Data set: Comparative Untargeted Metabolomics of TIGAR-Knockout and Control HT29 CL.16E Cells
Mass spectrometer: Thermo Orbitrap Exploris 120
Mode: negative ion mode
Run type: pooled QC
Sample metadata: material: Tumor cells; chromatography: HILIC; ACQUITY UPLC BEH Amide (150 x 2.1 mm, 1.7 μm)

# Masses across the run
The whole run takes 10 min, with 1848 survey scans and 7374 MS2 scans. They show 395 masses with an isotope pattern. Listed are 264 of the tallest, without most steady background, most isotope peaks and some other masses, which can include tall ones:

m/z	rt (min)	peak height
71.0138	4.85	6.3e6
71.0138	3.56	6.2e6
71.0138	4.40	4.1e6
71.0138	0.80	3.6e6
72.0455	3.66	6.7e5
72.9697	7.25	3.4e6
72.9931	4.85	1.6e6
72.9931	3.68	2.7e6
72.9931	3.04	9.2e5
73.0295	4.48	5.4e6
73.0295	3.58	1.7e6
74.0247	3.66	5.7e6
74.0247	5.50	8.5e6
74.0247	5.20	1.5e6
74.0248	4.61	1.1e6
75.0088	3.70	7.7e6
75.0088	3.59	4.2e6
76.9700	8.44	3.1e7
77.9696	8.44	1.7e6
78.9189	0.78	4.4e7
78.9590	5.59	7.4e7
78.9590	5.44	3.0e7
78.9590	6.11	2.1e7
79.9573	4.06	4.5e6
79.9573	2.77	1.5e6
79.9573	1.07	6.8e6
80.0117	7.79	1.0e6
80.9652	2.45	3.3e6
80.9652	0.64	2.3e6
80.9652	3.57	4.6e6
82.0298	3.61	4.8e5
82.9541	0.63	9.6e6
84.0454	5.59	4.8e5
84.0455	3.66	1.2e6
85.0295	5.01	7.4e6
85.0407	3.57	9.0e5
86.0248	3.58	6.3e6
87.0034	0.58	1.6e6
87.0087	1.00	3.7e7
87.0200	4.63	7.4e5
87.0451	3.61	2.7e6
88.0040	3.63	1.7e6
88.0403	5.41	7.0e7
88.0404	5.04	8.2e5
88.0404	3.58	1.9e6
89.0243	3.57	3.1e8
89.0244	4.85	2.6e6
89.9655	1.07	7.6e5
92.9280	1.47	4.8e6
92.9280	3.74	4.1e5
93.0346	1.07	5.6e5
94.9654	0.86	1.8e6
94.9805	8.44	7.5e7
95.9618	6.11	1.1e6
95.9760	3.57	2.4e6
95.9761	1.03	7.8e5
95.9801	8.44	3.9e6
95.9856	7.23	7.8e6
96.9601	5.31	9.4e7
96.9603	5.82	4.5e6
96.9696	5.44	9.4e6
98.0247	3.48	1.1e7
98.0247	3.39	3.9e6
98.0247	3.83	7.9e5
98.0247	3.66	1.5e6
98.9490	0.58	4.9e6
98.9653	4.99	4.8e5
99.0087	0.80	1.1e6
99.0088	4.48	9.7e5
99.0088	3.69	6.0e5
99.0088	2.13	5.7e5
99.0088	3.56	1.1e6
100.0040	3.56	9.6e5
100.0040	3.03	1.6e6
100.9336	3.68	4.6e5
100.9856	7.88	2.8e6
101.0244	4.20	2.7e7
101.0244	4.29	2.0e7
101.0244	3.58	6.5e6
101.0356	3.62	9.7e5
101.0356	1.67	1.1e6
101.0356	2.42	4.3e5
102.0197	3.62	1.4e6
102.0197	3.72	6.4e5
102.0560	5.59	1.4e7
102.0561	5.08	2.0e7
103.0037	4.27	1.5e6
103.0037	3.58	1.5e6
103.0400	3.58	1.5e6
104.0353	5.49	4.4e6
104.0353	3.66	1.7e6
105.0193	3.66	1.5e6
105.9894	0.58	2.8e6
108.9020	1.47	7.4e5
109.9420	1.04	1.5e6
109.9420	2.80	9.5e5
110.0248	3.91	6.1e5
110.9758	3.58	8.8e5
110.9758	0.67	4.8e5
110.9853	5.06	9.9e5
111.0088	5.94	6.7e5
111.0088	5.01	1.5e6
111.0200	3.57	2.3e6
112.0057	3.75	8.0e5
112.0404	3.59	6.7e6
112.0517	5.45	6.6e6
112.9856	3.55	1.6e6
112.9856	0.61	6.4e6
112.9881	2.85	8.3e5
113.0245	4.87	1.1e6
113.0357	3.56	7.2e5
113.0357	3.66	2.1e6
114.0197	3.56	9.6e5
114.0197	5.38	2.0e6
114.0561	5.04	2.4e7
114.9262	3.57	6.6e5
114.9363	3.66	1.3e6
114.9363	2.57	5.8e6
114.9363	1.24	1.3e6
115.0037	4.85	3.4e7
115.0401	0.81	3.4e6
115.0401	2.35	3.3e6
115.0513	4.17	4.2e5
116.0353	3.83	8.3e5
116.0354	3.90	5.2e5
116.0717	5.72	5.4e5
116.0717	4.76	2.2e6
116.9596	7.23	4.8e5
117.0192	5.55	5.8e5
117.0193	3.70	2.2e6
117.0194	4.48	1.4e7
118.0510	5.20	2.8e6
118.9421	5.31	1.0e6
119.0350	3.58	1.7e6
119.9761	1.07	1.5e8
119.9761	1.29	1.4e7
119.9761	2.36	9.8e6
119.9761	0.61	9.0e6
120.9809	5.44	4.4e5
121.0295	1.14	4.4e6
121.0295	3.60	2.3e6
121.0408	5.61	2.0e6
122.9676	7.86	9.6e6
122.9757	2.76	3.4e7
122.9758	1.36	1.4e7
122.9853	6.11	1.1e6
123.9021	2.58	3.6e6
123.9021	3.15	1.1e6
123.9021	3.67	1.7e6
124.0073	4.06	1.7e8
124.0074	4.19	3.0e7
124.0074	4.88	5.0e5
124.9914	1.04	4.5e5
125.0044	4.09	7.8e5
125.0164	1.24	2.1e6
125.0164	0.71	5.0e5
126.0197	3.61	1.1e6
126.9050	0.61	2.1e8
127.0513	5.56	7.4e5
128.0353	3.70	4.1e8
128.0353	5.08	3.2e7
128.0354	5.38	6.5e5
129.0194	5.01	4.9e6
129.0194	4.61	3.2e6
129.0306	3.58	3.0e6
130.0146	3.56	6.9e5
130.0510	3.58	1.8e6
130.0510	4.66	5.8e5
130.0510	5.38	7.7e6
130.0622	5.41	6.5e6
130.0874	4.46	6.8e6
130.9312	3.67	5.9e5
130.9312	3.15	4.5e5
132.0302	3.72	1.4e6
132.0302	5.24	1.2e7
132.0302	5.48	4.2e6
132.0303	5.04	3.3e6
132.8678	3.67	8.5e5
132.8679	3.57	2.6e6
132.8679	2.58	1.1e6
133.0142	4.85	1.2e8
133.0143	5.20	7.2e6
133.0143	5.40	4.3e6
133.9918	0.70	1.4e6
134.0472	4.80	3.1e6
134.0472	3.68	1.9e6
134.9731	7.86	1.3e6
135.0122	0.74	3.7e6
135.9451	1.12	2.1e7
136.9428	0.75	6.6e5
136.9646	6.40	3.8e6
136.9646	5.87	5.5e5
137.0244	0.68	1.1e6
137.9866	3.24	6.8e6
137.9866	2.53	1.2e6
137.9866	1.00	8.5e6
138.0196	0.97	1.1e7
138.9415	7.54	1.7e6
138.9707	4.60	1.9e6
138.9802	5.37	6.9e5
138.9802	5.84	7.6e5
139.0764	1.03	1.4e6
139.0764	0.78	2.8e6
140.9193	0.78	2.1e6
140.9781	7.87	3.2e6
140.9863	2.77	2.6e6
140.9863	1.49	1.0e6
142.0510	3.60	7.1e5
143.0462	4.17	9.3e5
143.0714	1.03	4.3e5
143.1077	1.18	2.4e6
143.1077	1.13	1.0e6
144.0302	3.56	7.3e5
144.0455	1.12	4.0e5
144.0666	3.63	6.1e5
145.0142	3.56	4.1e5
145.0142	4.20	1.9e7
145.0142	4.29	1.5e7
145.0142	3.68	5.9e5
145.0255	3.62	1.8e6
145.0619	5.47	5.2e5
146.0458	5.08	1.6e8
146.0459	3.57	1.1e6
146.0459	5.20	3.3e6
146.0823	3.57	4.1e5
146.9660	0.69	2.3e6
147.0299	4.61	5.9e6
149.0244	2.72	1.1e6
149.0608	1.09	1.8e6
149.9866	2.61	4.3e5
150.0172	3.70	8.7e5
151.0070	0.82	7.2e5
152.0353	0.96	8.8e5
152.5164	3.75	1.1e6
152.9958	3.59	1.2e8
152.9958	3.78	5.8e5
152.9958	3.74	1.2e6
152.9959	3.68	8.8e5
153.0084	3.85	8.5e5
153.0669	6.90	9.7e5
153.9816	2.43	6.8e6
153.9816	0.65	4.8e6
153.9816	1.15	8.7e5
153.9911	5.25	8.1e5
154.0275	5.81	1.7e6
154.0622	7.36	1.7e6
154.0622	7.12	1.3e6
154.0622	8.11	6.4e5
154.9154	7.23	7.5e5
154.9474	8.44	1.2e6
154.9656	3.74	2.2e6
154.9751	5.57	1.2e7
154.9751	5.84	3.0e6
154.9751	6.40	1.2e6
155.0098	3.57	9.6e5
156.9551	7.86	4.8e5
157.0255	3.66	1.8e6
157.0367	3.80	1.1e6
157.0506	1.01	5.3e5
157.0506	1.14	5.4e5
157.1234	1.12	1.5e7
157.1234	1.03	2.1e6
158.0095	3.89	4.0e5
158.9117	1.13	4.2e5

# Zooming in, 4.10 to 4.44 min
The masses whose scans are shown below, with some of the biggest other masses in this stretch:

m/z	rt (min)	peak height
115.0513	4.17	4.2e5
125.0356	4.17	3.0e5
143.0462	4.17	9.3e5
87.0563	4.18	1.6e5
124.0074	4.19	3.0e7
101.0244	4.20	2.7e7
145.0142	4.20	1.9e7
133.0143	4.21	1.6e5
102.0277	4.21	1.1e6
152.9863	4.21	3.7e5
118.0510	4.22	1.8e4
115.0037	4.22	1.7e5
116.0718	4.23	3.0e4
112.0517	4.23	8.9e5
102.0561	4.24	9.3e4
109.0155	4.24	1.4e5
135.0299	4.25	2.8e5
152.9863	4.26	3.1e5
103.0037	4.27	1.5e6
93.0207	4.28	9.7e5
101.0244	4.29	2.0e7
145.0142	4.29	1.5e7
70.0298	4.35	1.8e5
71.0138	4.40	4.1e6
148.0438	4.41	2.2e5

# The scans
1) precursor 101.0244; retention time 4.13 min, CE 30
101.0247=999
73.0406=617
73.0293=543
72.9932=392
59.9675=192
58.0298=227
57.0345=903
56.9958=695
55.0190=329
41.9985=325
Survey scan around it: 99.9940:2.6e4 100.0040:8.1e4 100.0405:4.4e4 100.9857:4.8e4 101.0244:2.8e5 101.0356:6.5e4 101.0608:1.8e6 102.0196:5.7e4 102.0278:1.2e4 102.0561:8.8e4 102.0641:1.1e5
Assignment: The ion is C4H5O3-. (p = 1.00).
Peak assignments: 55.0190 C3H3O- loss of CH2O2 | 57.0345 C3H5O- loss of CO2 | 72.9932 C2HO3- loss of C2H4 | 73.0293 C3H5O2- loss of CO | 101.0247 precursor

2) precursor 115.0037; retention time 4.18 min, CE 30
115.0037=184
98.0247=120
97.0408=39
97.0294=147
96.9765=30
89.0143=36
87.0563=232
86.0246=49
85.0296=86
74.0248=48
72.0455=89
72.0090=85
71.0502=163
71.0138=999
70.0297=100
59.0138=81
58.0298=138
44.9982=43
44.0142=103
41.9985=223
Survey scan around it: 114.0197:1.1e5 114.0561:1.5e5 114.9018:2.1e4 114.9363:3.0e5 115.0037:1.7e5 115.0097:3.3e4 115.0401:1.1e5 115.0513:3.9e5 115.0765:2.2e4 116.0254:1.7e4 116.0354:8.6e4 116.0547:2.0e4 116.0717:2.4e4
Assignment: The ion is C4H3O4-. The spectrum may be mixed.

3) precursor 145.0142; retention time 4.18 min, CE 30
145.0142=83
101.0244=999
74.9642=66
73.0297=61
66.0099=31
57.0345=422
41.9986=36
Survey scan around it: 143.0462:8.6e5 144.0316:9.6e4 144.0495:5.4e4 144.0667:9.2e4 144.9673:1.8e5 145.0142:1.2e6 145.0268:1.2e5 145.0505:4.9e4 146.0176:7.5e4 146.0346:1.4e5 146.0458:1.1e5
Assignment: [M-H]- of C5H6O5, probably Alpha-ketoglutaric acid, O=C(O)CCC(=O)C(=O)O. (p = 0.70).
Peak assignments: 57.0345 C3H5O- loss of C2O4 | 73.0297 C3H5O2- loss of C2O3 | 101.0244 C4H5O3- loss of CO2 | 145.0142 precursor
Ranked candidates for C5H6O5 [M-H]-: Alpha-ketoglutaric acid, O=C(O)CCC(=O)C(=O)O 70% | not listed 30%

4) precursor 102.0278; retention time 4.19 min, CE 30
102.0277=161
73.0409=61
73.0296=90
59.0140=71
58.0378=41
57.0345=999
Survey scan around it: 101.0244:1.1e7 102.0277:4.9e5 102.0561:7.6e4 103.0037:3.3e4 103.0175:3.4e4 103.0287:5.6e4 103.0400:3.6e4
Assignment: C4H5O3-; most likely C4H6O3 as [M-H]-. No structure assigned. What was isolated is the M+1 isotope of that ion. (p = 0.93)

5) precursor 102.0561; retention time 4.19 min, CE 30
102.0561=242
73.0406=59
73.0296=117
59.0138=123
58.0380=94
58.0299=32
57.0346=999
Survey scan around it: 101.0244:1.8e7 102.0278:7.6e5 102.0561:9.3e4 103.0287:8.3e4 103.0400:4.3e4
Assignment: C4H8NO2-; most likely C4H9NO2 as [M-H]-. No structure assigned. (p = 0.96).
Peak assignments: 57.0346 C3H5O- loss of CH3NO | 59.0138 C2H3O2- loss of C2H5N | 73.0296 C3H5O2- loss of CH3N | 102.0561 precursor
Ranked candidates for C4H9NO2 [M-H]-: gamma-Aminobutyric acid, NCCCC(=O)O 15% | 2-hydroxybutanamide, CCC(O)C(N)=O 6% | not listed 79%

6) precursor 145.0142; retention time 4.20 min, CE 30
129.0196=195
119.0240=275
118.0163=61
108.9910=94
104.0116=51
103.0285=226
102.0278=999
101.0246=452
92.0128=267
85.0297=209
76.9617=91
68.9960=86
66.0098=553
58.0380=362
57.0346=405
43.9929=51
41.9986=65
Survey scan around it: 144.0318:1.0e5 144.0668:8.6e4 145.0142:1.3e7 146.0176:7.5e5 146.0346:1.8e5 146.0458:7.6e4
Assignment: C5H5O5-; most likely C5H6O5 as [M-H]-. No structure assigned.

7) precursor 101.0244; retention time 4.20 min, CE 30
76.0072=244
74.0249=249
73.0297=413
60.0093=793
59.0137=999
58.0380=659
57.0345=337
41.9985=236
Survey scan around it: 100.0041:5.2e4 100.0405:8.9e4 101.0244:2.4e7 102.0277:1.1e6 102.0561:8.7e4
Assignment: Appears at about the same time as scan 3, which has this ion among its fragments, so it may be a piece formed before the scan. From this scan alone: The ion is C4H5O3-. Some main peaks are unassigned, so the spectrum may be mixed.

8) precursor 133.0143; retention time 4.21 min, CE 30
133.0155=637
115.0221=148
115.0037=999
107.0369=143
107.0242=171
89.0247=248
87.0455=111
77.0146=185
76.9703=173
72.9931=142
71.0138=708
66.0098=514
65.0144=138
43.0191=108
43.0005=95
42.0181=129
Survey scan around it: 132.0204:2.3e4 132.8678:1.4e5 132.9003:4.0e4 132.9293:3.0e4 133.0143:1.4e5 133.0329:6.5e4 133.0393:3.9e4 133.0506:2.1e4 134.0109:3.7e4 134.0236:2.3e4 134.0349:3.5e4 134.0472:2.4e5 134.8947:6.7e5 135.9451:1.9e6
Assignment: The ion is C4H5O5-. (p = 1.00). Class: Hydroxy acids and derivatives.
Peak assignments: 43.0191 C2H3O- loss of C2H2O4 | 71.0138 C3H3O2- loss of CH2O3 | 72.9931 C2HO3- loss of C2H4O2 | 89.0247 C3H5O3- loss of CO2 | 115.0037 C4H3O4- loss of H2O | 133.0155 precursor

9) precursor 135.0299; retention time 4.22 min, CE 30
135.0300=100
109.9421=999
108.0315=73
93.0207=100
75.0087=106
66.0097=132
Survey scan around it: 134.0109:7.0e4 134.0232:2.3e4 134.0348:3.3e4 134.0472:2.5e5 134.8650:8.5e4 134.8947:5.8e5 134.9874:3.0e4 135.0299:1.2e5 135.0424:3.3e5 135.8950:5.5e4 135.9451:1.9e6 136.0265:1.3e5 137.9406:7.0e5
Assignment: The ion is C4H7O5-. The spectrum may be mixed.

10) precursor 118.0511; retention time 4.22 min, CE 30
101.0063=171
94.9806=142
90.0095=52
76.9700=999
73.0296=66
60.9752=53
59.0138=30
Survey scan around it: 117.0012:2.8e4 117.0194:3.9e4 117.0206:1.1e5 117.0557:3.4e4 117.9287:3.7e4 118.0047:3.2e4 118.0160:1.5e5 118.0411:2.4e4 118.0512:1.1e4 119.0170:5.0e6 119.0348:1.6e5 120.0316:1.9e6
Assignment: Best ion formula, uncertain: C4H8NO3-. Some main peaks are unassigned, so the spectrum may be mixed. The spectrum may be mixed.

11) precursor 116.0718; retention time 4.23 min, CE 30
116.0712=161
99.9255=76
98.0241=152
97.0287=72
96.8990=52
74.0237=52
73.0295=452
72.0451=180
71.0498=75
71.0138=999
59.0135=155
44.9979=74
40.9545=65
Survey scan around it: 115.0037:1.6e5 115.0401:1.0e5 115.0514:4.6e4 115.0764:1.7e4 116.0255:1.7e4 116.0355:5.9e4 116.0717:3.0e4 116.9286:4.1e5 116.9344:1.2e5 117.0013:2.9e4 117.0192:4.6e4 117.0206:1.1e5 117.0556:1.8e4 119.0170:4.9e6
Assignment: C5H10NO2-; most likely C5H11NO2 as [M-H]-. No structure assigned. (p = 0.89) The spectrum may be mixed.
Peak assignments: 44.9979 CHO2- loss of C4H9N | 59.0135 C2H3O2- loss of C3H7N | 71.0138 C3H3O2- loss of C2H7N | 71.0498 C4H7O- loss of CH3NO | 72.0451 C3H6NO- loss of C2H4O | 73.0295 C3H5O2- loss of C2H5N | 116.0712 precursor

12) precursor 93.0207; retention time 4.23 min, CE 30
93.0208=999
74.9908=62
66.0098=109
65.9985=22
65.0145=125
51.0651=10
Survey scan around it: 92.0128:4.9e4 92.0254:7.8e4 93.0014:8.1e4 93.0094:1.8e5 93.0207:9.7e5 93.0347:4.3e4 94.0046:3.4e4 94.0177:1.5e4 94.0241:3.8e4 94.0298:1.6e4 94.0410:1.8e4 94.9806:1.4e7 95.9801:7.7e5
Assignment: C3HN4-; most likely C3H2N4 as [M-H]-. No structure assigned.

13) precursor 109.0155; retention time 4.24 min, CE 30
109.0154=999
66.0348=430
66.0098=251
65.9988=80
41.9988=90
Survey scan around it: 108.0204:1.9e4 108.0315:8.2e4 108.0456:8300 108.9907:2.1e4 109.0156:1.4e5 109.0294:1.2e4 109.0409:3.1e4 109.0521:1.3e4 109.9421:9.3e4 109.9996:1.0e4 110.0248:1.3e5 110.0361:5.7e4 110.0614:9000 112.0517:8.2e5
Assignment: The ion is C3HN4O-.

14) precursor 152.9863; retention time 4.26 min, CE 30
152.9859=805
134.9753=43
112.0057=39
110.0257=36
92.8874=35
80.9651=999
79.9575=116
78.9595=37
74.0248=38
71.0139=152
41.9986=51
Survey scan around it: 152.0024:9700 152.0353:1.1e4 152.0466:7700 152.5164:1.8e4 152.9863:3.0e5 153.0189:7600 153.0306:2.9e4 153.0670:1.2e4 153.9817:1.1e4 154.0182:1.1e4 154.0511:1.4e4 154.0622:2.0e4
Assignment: C3H5O5S-; most likely C3H6O5S as [M-H]-. No structure assigned. (p = 0.98). Class: Organic sulfonic acids and derivatives.
Peak assignments: 71.0139 C3H3O2- loss of H2O3S | 80.9651 HO3S- loss of C3H4O2 | 134.9753 C3H3O4S- loss of H2O | 152.9859 precursor
Ranked candidates for C3H6O5S [M-H]-: 3-Sulfopropanoic acid, O=C(O)CCS(=O)(=O)O 46% | 3-hydroxy-2-oxopropane-1-sulfonic acid, O=C(CO)CS(=O)(=O)O 5% | not listed 49%

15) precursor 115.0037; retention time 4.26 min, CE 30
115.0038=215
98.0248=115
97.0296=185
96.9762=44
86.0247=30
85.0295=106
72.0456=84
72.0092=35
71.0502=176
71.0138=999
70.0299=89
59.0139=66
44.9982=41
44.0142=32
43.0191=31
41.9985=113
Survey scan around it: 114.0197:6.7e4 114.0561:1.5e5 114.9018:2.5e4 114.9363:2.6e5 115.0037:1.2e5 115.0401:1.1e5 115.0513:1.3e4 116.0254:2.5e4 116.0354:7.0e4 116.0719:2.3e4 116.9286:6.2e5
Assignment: The ion is C4H3O4-. (p = 1.00).
Peak assignments: 44.9982 CHO2- loss of C3H2O2 | 59.0139 C2H3O2- loss of C2O2 | 71.0138 C3H3O2- loss of CO2 | 115.0038 precursor

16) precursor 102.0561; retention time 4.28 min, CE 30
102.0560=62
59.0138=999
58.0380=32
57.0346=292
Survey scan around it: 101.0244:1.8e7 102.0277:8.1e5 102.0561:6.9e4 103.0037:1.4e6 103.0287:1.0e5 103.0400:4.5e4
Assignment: C4H8NO2-; most likely C4H9NO2 as [M-H]-. No structure assigned. (p = 0.98).
Peak assignments: 57.0346 C3H5O- loss of CH3NO | 59.0138 C2H3O2- loss of C2H5N | 102.0560 precursor
Ranked candidates for C4H9NO2 [M-H]-: gamma-Aminobutyric acid, NCCCC(=O)O 23% | not listed 77%

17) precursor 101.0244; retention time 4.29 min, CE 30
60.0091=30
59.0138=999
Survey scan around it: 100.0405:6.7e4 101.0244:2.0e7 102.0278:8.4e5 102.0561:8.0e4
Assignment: The ion is C4H5O3-. (p = 1.00).
Peak assignments: 59.0138 C2H3O2- loss of C2H2O

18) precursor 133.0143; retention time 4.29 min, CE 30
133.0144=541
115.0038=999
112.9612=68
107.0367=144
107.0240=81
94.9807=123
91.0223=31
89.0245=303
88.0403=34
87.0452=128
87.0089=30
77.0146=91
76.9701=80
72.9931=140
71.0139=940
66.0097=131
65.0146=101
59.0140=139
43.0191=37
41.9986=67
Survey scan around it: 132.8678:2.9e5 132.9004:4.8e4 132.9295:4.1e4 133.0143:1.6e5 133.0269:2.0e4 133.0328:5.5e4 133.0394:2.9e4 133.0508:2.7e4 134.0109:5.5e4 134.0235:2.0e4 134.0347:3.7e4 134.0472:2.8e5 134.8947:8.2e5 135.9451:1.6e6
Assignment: The ion is C4H5O5-. (p = 1.00). Class: Hydroxy acids and derivatives.
Peak assignments: 59.0140 C2H3O2- loss of C2H2O3 | 71.0139 C3H3O2- loss of CH2O3 | 72.9931 C2HO3- loss of C2H4O2 | 89.0245 C3H5O3- loss of CO2 | 115.0038 C4H3O4- loss of H2O | 133.0144 precursor

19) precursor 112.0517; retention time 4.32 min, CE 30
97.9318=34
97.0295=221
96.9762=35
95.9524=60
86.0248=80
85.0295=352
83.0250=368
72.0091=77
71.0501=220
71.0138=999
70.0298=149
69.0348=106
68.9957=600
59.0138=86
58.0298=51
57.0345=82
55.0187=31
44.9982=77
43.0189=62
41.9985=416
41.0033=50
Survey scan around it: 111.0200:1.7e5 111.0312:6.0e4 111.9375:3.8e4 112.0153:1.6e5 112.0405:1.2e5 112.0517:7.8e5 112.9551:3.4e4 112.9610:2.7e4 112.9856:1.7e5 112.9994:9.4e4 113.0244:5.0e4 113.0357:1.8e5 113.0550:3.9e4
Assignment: Best ion formula, uncertain: C4H6N3O-.

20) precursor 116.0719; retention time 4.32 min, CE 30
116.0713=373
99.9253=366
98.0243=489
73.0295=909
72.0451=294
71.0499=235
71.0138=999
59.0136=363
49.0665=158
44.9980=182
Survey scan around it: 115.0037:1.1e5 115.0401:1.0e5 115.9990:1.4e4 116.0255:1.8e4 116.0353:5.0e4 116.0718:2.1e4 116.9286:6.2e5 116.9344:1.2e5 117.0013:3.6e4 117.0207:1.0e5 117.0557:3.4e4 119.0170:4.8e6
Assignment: C5H10NO2-; most likely C5H11NO2 as [M-H]-. No structure assigned. (p = 0.95).
Peak assignments: 44.9980 CHO2- loss of C4H9N | 59.0136 C2H3O2- loss of C3H7N | 71.0138 C3H3O2- loss of C2H7N | 71.0499 C4H7O- loss of CH3NO | 72.0451 C3H6NO- loss of C2H4O | 73.0295 C3H5O2- loss of C2H5N | 116.0713 precursor

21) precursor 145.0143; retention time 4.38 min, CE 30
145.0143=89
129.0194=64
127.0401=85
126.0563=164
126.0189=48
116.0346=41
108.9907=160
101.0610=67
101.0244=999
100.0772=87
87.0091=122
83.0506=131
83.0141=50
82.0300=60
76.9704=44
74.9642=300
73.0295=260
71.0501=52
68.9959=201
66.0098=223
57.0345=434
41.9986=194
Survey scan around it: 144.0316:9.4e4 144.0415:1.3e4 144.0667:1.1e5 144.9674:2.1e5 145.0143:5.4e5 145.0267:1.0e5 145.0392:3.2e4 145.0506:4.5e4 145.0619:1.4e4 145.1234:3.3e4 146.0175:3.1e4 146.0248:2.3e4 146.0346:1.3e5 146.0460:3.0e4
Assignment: The ion is C5H5O5-. (p = 1.00).
Peak assignments: 57.0345 C3H5O- loss of C2O4 | 73.0295 C3H5O2- loss of C2O3 | 83.0141 C4H3O2- loss of CH2O3 | 87.0091 C3H3O3- loss of C2H2O2 | 101.0244 C4H5O3- loss of CO2 | 145.0143 precursor

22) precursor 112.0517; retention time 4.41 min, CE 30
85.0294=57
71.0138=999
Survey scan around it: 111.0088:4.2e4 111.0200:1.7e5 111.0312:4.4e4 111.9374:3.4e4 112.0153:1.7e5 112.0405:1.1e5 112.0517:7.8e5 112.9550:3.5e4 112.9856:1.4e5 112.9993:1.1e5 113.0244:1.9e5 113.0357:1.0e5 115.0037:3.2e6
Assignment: Best ion formula, uncertain: C4H6N3O-.

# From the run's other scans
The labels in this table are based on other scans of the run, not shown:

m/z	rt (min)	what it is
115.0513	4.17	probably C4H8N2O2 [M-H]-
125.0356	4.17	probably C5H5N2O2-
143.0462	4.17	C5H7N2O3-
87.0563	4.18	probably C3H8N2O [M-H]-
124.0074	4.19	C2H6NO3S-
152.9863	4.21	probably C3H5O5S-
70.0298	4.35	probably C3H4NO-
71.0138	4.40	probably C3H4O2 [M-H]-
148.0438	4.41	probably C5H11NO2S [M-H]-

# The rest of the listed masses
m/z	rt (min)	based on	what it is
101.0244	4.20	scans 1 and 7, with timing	C4H5O3-, probably an in-source fragment of the molecule that gives 145.0142 (likely Alpha-ketoglutaric acid)
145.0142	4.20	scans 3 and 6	likely Alpha-ketoglutaric acid, C5H6O5 [M-H]-
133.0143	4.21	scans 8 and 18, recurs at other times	C4H5O5- (perhaps background, or a peak's tail)
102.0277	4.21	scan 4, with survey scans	probably an isotope peak of 101.0244
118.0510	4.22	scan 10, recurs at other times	tentatively C4H8NO3- (the spectrum may be mixed) (perhaps background, or a peak's tail)
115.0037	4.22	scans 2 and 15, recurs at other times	probably C4H3O4- (the spectrum may be mixed) (perhaps background, or a peak's tail)
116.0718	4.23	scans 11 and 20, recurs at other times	probably C5H11NO2 [M-H]- (the spectrum may be mixed) (perhaps background, or a peak's tail)
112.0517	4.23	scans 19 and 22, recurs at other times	tentatively C4H6N3O- (perhaps background, or a peak's tail)
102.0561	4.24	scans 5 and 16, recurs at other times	probably C4H9NO2 [M-H]- (perhaps background, or a peak's tail)
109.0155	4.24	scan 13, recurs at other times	probably C3HN4O- (perhaps background, or a peak's tail)
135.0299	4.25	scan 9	probably C4H7O5- (the spectrum may be mixed)
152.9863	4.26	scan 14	probably C3H6O5S [M-H]-
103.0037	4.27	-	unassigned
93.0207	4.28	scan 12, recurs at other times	probably C3H2N4 [M-H]- (perhaps background, or a peak's tail)
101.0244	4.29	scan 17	C4H5O3-
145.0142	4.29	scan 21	C5H5O5-

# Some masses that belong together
- At 4.20 min, 2 masses probably come from one molecule, likely Alpha-ketoglutaric acid (C5H6O5): 145.0142 [M-H]- and 101.0244 fragment.